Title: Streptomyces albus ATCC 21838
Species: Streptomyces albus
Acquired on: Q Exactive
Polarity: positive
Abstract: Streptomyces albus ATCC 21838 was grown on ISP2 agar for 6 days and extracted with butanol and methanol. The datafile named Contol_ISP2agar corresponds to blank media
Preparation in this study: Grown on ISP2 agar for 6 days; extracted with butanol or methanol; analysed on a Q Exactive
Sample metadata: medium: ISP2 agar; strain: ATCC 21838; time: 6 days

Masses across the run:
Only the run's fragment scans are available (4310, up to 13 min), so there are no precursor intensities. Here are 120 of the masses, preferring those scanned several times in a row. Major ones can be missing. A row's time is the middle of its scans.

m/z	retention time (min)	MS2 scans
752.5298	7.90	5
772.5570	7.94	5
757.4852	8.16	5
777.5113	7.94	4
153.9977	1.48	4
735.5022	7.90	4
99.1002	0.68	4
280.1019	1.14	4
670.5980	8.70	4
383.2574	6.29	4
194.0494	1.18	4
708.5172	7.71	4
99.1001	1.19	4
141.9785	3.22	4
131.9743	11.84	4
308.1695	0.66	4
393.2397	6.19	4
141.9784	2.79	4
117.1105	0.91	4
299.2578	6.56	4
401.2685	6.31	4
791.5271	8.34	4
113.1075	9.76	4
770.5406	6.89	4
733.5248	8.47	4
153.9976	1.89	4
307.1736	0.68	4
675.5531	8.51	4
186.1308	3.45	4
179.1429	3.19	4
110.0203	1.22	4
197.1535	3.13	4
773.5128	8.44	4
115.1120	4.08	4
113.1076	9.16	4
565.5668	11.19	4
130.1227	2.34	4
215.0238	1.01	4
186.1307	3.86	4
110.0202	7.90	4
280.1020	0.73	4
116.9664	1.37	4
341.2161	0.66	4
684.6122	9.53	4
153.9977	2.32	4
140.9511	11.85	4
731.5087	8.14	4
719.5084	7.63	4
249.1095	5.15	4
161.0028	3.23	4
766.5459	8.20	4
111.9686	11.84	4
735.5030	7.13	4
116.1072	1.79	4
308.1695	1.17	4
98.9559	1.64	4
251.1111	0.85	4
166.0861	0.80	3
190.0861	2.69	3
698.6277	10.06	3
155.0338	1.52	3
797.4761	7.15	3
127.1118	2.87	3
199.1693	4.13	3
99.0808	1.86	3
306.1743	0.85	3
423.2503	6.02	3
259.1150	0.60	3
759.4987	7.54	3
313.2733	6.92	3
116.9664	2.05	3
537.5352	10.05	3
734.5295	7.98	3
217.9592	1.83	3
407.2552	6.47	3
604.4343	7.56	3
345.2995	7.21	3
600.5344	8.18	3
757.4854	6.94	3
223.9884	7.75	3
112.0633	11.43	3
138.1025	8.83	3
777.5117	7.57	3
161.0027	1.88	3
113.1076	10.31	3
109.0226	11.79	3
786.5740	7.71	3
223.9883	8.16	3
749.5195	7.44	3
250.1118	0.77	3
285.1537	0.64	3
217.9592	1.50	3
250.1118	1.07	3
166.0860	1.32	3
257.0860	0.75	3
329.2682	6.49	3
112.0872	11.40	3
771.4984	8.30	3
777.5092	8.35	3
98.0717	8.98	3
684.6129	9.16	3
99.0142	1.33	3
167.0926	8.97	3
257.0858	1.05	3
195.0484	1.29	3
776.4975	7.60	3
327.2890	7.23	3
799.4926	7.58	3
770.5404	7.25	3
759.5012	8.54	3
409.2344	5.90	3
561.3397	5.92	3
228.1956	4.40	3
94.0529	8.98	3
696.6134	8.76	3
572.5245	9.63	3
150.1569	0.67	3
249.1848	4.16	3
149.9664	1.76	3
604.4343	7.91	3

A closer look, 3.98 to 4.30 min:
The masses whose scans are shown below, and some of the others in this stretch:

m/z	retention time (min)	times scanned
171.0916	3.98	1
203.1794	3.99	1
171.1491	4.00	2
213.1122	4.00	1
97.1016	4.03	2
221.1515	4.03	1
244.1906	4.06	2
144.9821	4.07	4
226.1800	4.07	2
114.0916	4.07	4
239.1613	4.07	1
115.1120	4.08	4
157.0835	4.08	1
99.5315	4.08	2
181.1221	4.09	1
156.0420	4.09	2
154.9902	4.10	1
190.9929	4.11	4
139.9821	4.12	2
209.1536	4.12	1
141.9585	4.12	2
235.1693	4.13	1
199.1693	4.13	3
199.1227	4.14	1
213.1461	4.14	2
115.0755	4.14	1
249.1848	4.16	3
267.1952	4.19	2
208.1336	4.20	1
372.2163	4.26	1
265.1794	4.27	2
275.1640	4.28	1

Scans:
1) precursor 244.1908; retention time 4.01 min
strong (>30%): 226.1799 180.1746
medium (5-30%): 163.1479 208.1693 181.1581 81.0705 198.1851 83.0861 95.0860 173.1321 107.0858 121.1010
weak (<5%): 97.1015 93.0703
Likely formula C13H25NO3 ([M+H]+, ion C13H26NO3+). (p = 0.98).
Fragment ions: 226.1799 C13H24NO2+ loss of H2O; 208.1693 C13H22NO+ loss of 2 H2O; 198.1851 C12H24NO+ loss of CH2O2; 181.1581 C12H21O+ loss of CH5NO2; 180.1746 C12H22N+ loss of CH2O2 + H2O; 173.1321 C13H17+; 163.1479 C12H19+; 121.1010 C9H13+; 107.0858 C8H11+; 97.1015 C7H13+ loss of C6H13NO3; 95.0860 C7H11+ loss of C6H15NO3; 83.0861 C6H11+ loss of C7H15NO3; 81.0705 C6H9+ loss of C7H17NO3
Structure candidates for C13H25NO3 [M+H]+, most likely first: 13-amino-13-oxotridecanoic acid, NC(=O)CCCCCCCCCCCC(=O)O (in silico) 0.21; other 0.79

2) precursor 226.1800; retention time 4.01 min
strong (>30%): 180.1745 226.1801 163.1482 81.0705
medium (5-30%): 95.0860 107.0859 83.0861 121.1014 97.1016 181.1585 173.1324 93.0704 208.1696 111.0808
Appears at about the same time as scan 1, and together they fit one molecule, C13H25NO3, as [M+H]+ there and [M+H-H2O]+ here. That would make the ion C13H24NO2+.
Fragment ions: 226.1801 C13H24NO2+ (precursor); 208.1696 C13H22NO+ loss of H2O; 181.1585 C12H21O+ loss of CH3NO; 180.1745 C12H22N+ loss of CH2O2; 173.1324 C13H17+ loss of 2 H2O + NH3; 163.1482 C12H19+ loss of CH5NO2; 121.1014 C9H13+ loss of C4H11NO2; 111.0808 C7H11O+ loss of C6H13NO; 107.0859 C8H11+ loss of C5H13NO2; 97.1016 C7H13+ loss of C6H11NO2; 95.0860 C7H11+ loss of C6H13NO2; 93.0704 C7H9+ loss of C6H15NO2; 83.0861 C6H11+ loss of C7H13NO2; 81.0705 C6H9+ loss of C7H15NO2

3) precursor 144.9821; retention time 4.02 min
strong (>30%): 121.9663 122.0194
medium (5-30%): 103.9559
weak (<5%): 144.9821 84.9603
Reads as inorganic or metal-containing ion. (p = 0.80)

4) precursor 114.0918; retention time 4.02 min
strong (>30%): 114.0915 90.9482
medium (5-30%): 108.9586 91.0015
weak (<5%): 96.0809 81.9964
Ion formula C6H12NO+; adduct and structure open.

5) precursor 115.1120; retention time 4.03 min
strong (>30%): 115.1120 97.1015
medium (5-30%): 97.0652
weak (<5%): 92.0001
Ion formula C7H15O+; adduct and structure open. (p = 0.99).
Fragment ions: 115.1120 C7H15O+ (precursor); 97.1015 C7H13+ loss of H2O
Structure candidates for C7H14O [M+H]+, most likely first: 2-methylcyclohexan-1-ol, CC1CCCCC1O 0.11; 2-ethyl-2-methylcyclobutan-1-ol, CCC1(C)CCC1O 0.09; other 0.80

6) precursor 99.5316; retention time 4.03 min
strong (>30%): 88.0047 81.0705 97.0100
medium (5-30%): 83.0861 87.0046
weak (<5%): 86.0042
No annotation.

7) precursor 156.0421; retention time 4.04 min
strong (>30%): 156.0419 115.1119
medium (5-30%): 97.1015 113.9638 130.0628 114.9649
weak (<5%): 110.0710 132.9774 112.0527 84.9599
Not annotated.

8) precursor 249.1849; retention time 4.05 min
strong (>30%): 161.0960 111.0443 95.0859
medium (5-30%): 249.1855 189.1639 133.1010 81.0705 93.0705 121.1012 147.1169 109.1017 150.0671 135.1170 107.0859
Ion formula C16H25O2+; adduct and structure open. (p = 1.00).
Fragment ions: 249.1855 C16H25O2+ (precursor); 189.1639 C14H21+ loss of C2H4O2; 161.0960 C11H13O+ loss of C5H12O; 150.0671 C9H10O2+•; 147.1169 C11H15+ loss of C5H10O2; 135.1170 C10H15+ loss of C6H10O2; 133.1010 C10H13+ loss of C6H12O2; 121.1012 C9H13+ loss of C7H12O2; 111.0443 C6H7O2+ loss of C10H18; 109.1017 C8H13+ loss of C8H12O2; 107.0859 C8H11+ loss of C8H14O2; 95.0859 C7H11+ loss of C9H14O2; 93.0705 C7H9+ loss of C9H16O2; 81.0705 C6H9+ loss of C10H16O2

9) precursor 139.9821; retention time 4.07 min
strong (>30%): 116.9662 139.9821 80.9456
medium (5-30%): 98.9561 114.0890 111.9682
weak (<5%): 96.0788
Reads as inorganic or metal-containing ion. (p = 0.80)

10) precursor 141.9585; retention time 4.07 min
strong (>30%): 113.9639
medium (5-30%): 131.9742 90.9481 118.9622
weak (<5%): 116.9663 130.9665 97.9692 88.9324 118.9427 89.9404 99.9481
Reads as inorganic or metal-containing ion. (p = 0.80)

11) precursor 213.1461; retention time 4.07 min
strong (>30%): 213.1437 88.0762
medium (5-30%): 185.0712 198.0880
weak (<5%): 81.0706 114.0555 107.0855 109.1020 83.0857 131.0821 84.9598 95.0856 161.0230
Ion formula probably C7H21N2O5+. (p = 0.82).
Fragment ions: 213.1437 C7H21N2O5+ (precursor); 131.0821 C5H11N2O2+; 114.0555 C5H8NO2+; 88.0762 C4H10NO+; 83.0857 C6H11+; 81.0706 C6H9+

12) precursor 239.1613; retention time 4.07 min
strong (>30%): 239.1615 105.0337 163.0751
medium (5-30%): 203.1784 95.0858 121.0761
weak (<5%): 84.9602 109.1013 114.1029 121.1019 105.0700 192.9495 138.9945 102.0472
Ion formula probably C12H24NaO3+. This spectrum alone may not be enough to confirm it.

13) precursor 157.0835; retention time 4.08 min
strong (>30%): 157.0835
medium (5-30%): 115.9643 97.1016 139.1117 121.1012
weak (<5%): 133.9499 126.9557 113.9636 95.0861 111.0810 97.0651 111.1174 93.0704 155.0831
No annotation.

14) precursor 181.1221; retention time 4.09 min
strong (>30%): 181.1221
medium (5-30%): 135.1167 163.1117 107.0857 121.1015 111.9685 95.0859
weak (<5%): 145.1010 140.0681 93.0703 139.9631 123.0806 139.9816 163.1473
[M+H]+ of C11H16O2, probably Dihydroactinidiolide, CC1(C)CCCC2(C)OC(=O)C=C12. (p = 0.81).
Fragment ions: 181.1221 C11H17O2+ (precursor); 163.1117 C11H15O+ loss of H2O; 145.1010 C11H13+ loss of 2 H2O; 135.1167 C10H15+ loss of CH2O2; 123.0806 C8H11O+ loss of C3H6O; 121.1015 C9H13+ loss of C2H4O2; 107.0857 C8H11+ loss of C3H6O2; 95.0859 C7H11+ loss of C4H6O2; 93.0703 C7H9+ loss of C4H8O2
Structure candidates for C11H16O2 [M+H]+, most likely first: Dihydroactinidiolide, CC1(C)CCCC2(C)OC(=O)C=C12 0.81; other 0.19

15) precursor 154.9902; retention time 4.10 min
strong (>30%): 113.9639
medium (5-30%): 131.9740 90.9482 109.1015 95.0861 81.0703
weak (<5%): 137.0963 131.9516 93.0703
Reads as iron adduct ion (FeC4H7N2O+). (p = 0.92)

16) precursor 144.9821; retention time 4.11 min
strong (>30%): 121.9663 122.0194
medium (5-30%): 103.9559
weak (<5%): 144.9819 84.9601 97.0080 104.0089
Reads as inorganic or metal-containing ion. (p = 0.80)

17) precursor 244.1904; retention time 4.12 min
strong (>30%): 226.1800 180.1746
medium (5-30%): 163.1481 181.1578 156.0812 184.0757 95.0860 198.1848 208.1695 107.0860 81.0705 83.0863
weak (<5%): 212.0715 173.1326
Likely formula C13H25NO3 ([M+H]+, ion C13H26NO3+). (p = 0.96).
Fragment ions: 226.1800 C13H24NO2+ loss of H2O; 208.1695 C13H22NO+ loss of 2 H2O; 198.1848 C12H24NO+ loss of CH2O2; 180.1746 C12H22N+ loss of CH2O2 + H2O; 163.1481 C12H19+; 107.0860 C8H11+; 95.0860 C7H11+ loss of C6H15NO3; 83.0863 C6H11+ loss of C7H15NO3; 81.0705 C6H9+ loss of C7H17NO3
Structure candidates for C13H25NO3 [M+H]+, most likely first: 13-amino-13-oxotridecanoic acid, NC(=O)CCCCCCCCCCCC(=O)O (in silico) 0.21; other 0.79

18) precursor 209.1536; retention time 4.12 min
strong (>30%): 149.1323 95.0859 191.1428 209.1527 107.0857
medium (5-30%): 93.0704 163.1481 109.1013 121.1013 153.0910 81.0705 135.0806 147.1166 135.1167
Ion formula C13H21O2+; adduct and structure open. (p = 1.00).
Fragment ions: 209.1527 C13H21O2+ (precursor); 191.1428 C13H19O+ loss of H2O; 163.1481 C12H19+ loss of CH2O2; 153.0910 C9H13O2+ loss of C4H8; 149.1323 C11H17+ loss of C2H4O2; 147.1166 C11H15+ loss of C2H6O2; 135.1167 C10H15+ loss of C3H6O2; 135.0806 C9H11O+ loss of C4H10O; 121.1013 C9H13+ loss of C4H8O2; 109.1013 C8H13+ loss of C5H8O2; 107.0857 C8H11+ loss of C5H10O2; 95.0859 C7H11+ loss of C6H10O2; 93.0704 C7H9+ loss of C6H12O2; 81.0705 C6H9+ loss of C7H12O2

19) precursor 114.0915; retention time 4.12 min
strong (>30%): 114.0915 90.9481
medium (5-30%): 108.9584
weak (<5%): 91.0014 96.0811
Ion formula C6H12NO+; adduct and structure open.

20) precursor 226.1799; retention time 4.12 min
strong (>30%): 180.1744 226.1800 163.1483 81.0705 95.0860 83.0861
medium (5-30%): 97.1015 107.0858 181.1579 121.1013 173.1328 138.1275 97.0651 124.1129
Comes out with scan 1, and the two masses fit one molecule, C13H25NO3, as [M+H]+ there and [M+H-H2O]+ here. So this ion is probably C13H24NO2+.
Fragment ions: 226.1800 C13H24NO2+ (precursor); 180.1744 C12H22N+ loss of CH2O2; 173.1328 C13H17+ loss of 2 H2O + NH3; 163.1483 C12H19+ loss of CH5NO2; 138.1275 C9H16N+ loss of C4H8O2; 124.1129 C8H14N+ loss of C5H10O2; 121.1013 C9H13+ loss of C4H11NO2; 107.0858 C8H11+ loss of C5H13NO2; 97.1015 C7H13+ loss of C6H11NO2; 97.0651 C6H9O+ loss of C7H15NO; 95.0860 C7H11+ loss of C6H13NO2; 83.0861 C6H11+ loss of C7H13NO2; 81.0705 C6H9+ loss of C7H15NO2

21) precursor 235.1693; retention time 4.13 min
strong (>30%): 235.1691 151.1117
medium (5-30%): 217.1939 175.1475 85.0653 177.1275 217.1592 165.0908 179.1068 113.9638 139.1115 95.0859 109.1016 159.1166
Likely formula C15H22O2 ([M+H]+, ion C15H23O2+). (p = 0.82).
Fragment ions: 235.1691 C15H23O2+ (precursor); 217.1592 C15H21O+ loss of H2O; 179.1068 C11H15O2+ loss of C4H8; 177.1275 C12H17O+ loss of C3H6O; 165.0908 C10H13O2+ loss of C5H10; 159.1166 C12H15+ loss of C3H8O2; 151.1117 C10H15O+ loss of C5H8O; 139.1115 C9H15O+ loss of C6H8O; 109.1016 C8H13+ loss of C7H10O2; 95.0859 C7H11+ loss of C8H12O2; 85.0653 C5H9O+ loss of C10H14O

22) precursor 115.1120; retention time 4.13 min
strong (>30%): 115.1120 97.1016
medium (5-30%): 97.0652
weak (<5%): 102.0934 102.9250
Likely formula C7H14O ([M+H]+, ion C7H15O+). (p = 0.87).
Fragment ions: 115.1120 C7H15O+ (precursor); 97.1016 C7H13+ loss of H2O

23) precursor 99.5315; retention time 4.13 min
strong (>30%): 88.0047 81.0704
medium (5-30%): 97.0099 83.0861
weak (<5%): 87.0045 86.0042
No annotation.

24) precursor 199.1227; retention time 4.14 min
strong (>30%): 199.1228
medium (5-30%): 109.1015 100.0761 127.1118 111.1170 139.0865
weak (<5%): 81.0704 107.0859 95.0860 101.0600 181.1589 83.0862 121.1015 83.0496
Fragments with one fitting formula: 121.1015 C9H13+, 109.1015 C8H13+, 107.0859 C8H11+, 95.0860 C7H11+, 83.0862 C6H11+, 81.0704 C6H9+.

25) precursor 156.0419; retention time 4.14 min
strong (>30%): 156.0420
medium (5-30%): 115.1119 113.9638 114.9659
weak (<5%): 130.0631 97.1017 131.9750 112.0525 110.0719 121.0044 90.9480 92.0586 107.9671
Mass differences fit CO2 to 112.0525.

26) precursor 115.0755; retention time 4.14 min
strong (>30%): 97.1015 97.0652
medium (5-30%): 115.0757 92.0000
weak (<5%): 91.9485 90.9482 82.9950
Ion formula C6H11O2+; adduct and structure open. A better scan would help confirm this.

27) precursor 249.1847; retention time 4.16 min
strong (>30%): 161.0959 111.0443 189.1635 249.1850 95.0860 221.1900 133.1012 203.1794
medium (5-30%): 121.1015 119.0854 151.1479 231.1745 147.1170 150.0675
Ion formula C16H25O2+; adduct and structure open. (p = 1.00).
Fragment ions: 249.1850 C16H25O2+ (precursor); 231.1745 C16H23O+ loss of H2O; 221.1900 C15H25O+ loss of CO; 203.1794 C15H23+ loss of CH2O2; 189.1635 C14H21+ loss of C2H4O2; 161.0959 C11H13O+ loss of C5H12O; 151.1479 C11H19+ loss of C5H6O2; 150.0675 C9H10O2+•; 147.1170 C11H15+ loss of C5H10O2; 133.1012 C10H13+ loss of C6H12O2; 121.1015 C9H13+ loss of C7H12O2; 119.0854 C9H11+ loss of C7H14O2; 111.0443 C6H7O2+ loss of C10H18; 95.0860 C7H11+ loss of C9H14O2

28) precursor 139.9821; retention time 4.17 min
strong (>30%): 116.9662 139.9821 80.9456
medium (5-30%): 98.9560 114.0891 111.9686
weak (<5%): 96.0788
Reads as inorganic or metal-containing ion. (p = 0.80)

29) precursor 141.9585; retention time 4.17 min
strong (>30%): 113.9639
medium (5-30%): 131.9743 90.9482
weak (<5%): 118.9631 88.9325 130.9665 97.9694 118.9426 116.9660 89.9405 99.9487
Reads as inorganic or metal-containing ion. (p = 0.80)

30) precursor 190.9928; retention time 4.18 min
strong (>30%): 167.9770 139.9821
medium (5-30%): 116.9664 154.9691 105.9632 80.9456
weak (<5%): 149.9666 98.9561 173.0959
Reads as inorganic or metal-containing ion. (p = 0.80)

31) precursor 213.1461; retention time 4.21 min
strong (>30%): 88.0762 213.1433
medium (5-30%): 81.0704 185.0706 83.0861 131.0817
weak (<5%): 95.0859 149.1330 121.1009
Not annotated.

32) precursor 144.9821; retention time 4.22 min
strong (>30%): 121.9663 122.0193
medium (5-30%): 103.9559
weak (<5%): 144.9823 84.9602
Reads as inorganic or metal-containing ion. (p = 0.80)

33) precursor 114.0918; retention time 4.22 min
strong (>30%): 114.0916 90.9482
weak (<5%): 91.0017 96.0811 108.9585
Ion formula C6H12NO+; adduct and structure open.

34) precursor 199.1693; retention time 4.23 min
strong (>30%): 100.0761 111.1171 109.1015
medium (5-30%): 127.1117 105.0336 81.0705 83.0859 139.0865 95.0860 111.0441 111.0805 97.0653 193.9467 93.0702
Likely formula C12H22O2 ([M+H]+, ion C12H23O2+). (p = 0.82).
Fragment ions: 127.1117 C8H15O+ loss of C4H8O; 111.1171 C8H15+ loss of C4H8O2; 111.0805 C7H11O+ loss of C5H12O; 109.1015 C8H13+ loss of C4H10O2; 97.0653 C6H9O+ loss of C6H14O; 95.0860 C7H11+ loss of C5H12O2; 93.0702 C7H9+; 83.0859 C6H11+ loss of C6H12O2; 81.0705 C6H9+ loss of C6H14O2

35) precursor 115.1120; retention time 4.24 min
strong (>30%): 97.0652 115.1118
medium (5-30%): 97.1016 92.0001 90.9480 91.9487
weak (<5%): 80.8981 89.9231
Ion formula probably C7H15O+. A better scan would help confirm this.

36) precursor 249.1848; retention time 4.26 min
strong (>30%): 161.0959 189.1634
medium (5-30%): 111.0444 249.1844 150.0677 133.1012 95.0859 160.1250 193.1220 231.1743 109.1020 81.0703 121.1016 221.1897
Ion formula C16H25O2+; adduct and structure open. (p = 0.98).
Fragment ions: 249.1844 C16H25O2+ (precursor); 231.1743 C16H23O+ loss of H2O; 221.1897 C15H25O+ loss of CO; 193.1220 C12H17O2+ loss of C4H8; 189.1634 C14H21+ loss of C2H4O2; 161.0959 C11H13O+ loss of C5H12O; 160.1250 C12H16+•; 150.0677 C9H10O2+•; 133.1012 C10H13+ loss of C6H12O2; 121.1016 C9H13+ loss of C7H12O2; 111.0444 C6H7O2+ loss of C10H18; 109.1020 C8H13+ loss of C8H12O2; 95.0859 C7H11+ loss of C9H14O2; 81.0703 C6H9+ loss of C10H16O2

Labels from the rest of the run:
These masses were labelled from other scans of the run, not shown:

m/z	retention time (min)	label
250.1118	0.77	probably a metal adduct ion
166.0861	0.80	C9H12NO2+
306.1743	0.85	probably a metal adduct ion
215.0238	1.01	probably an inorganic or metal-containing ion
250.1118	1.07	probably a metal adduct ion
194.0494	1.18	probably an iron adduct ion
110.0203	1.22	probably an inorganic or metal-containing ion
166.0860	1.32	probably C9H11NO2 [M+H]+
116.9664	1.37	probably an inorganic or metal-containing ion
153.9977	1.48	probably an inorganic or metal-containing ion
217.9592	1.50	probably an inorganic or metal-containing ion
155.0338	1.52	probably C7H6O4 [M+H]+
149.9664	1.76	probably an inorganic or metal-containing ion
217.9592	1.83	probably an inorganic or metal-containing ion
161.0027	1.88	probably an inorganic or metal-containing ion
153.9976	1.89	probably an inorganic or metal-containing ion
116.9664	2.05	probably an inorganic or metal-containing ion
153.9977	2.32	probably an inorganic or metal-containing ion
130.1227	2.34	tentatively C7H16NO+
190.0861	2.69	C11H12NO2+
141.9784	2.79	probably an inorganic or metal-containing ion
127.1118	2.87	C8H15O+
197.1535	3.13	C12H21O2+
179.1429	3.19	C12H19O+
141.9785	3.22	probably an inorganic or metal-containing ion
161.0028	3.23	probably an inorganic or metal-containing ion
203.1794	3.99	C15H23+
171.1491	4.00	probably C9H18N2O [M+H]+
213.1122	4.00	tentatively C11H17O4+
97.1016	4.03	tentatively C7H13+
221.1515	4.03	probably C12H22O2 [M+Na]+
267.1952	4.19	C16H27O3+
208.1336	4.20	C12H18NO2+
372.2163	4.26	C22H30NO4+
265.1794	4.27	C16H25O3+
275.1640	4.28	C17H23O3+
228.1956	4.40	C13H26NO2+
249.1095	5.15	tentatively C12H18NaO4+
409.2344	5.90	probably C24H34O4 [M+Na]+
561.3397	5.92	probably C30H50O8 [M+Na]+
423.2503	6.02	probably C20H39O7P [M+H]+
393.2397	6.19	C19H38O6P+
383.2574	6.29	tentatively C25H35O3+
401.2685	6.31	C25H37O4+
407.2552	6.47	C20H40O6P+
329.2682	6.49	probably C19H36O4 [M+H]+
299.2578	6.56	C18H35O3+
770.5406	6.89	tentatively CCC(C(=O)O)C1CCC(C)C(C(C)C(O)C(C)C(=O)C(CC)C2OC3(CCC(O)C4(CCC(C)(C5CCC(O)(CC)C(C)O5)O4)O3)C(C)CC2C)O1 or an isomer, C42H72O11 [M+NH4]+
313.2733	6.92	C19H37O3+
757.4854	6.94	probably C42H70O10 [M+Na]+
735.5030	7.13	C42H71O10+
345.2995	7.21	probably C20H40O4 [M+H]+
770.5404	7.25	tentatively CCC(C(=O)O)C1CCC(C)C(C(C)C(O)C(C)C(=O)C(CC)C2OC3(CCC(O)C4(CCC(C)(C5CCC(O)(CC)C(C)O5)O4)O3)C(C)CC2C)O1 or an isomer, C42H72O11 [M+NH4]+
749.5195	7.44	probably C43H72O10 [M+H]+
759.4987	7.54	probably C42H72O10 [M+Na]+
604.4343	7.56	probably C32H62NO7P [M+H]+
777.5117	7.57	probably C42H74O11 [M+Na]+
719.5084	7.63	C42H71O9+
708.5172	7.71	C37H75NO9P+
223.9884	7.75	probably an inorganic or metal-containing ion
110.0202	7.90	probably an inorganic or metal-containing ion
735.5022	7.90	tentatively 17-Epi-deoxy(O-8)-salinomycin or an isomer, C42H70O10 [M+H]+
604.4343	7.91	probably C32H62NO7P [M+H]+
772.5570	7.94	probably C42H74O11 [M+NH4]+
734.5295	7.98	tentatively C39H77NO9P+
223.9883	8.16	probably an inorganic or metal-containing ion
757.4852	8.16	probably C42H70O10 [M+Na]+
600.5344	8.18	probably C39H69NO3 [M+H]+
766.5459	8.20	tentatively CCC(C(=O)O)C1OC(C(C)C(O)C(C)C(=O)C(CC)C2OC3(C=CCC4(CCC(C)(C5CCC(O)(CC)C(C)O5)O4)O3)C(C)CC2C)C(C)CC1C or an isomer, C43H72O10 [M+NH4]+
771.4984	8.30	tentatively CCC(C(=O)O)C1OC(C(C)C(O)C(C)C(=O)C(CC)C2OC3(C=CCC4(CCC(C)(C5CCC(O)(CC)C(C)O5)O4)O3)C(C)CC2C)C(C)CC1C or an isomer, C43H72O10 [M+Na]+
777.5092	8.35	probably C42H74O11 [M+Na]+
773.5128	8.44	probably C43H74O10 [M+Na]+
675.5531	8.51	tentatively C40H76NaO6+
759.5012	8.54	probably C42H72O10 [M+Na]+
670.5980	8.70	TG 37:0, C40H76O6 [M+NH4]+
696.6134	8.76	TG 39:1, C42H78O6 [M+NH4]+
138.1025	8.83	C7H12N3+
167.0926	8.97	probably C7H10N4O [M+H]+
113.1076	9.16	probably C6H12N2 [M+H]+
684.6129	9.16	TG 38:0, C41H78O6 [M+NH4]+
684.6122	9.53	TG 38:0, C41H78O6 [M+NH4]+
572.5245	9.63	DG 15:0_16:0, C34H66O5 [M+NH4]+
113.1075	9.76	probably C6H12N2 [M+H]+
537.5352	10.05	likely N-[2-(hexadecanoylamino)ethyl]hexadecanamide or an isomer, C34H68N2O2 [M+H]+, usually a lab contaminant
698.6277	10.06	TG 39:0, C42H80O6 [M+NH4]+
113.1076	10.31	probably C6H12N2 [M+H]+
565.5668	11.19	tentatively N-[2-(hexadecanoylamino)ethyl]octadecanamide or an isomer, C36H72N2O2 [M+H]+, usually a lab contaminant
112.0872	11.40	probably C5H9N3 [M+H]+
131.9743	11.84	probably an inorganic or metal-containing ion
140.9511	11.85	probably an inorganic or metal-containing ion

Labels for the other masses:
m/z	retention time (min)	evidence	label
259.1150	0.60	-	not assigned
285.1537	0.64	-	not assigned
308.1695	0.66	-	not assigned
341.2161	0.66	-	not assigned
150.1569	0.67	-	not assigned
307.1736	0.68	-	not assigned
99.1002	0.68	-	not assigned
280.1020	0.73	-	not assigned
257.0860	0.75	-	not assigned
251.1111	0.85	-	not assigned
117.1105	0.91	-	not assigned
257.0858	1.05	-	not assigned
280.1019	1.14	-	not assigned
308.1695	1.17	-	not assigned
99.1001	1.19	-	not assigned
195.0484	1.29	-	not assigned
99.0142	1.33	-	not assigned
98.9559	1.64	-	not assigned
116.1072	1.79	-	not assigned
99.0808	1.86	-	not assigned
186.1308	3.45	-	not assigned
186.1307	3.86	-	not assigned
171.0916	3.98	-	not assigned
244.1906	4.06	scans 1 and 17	probably C13H25NO3 [M+H]+
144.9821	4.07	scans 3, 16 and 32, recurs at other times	probably an inorganic or metal-containing ion (perhaps background, or a peak's tail)
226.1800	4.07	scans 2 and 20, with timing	probably [M+H-H2O]+ of the molecule that gives 244.1906 (C13H25NO3)
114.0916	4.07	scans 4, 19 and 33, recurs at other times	probably C6H12NO+ (perhaps background, or a peak's tail)
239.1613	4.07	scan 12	tentatively C12H24NaO3+
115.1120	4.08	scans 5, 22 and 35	probably C7H14O [M+H]+
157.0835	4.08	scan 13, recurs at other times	not assigned (perhaps background, or a peak's tail)
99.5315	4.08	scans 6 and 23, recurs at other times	not assigned (perhaps background, or a peak's tail)
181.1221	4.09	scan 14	likely Dihydroactinidiolide, C11H16O2 [M+H]+
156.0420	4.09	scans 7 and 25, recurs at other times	not assigned (perhaps background, or a peak's tail)
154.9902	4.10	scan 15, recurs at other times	probably an iron adduct ion (perhaps background, or a peak's tail)
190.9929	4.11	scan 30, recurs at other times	probably an inorganic or metal-containing ion (perhaps background, or a peak's tail)
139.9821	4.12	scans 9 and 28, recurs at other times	probably an inorganic or metal-containing ion (perhaps background, or a peak's tail)
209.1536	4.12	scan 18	C13H21O2+
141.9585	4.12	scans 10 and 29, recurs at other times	probably an inorganic or metal-containing ion (perhaps background, or a peak's tail)
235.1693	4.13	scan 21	probably C15H22O2 [M+H]+
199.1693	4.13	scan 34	probably C12H22O2 [M+H]+
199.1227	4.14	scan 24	not assigned
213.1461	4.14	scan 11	tentatively C7H21N2O5+
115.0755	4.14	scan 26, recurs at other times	probably C6H11O2+ (perhaps background, or a peak's tail)
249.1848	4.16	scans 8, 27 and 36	C16H25O2+
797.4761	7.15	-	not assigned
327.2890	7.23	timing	probably [M+H-H2O]+ of the molecule that gives 345.2995 (C20H40O4)
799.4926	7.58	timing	probably [M+2Na-H]+ of the molecule that gives 777.5117 (C42H74O11)
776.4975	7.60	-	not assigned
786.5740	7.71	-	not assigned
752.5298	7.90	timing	probably [M+NH4]+ of the molecule that gives 735.5022 (tentatively 17-Epi-deoxy(O-8)-salinomycin or an isomer)
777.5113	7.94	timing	probably [M+Na]+ of the molecule that gives 772.5570 (C42H74O11)
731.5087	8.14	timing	probably [M+H-H2O]+ of the molecule that gives 766.5459 (C43H72O10)
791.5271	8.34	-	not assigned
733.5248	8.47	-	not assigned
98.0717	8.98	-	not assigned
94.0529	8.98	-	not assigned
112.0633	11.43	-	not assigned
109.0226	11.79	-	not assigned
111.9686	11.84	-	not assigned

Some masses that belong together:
- At 4.06 min, 2 masses probably come from one molecule, C13H25NO3: 244.1906 [M+H]+ and 226.1800 [M+H-H2O]+.
- At 7.21 min, 2 masses probably come from one molecule, C20H40O4: 345.2995 [M+H]+ and 327.2890 [M+H-H2O]+.
- At 7.57 min, 2 masses probably come from one molecule, C42H74O11: 777.5117 [M+Na]+ and 799.4926 [M+2Na-H]+.
- At 7.90 min, 2 masses probably come from one molecule, tentatively 17-Epi-deoxy(O-8)-salinomycin or an isomer (C42H70O10): 735.5022 [M+H]+ and 752.5298 [M+NH4]+.
- At 7.94 min, 2 masses probably come from one molecule, C42H74O11: 772.5570 [M+NH4]+ and 777.5113 [M+Na]+.
- At 8.20 min, 2 masses probably come from one molecule, tentatively CCC(C(=O)O)C1OC(C(C)C(O)C(C)C(=O)C(CC)C2OC3(C=CCC4(CCC(C)(C5CCC(O)(CC)C(C)O5)O4)O3)C(C)CC2C)C(C)CC1C or an isomer (C43H72O10): 766.5459 [M+NH4]+ and 731.5087 [M+H-H2O]+.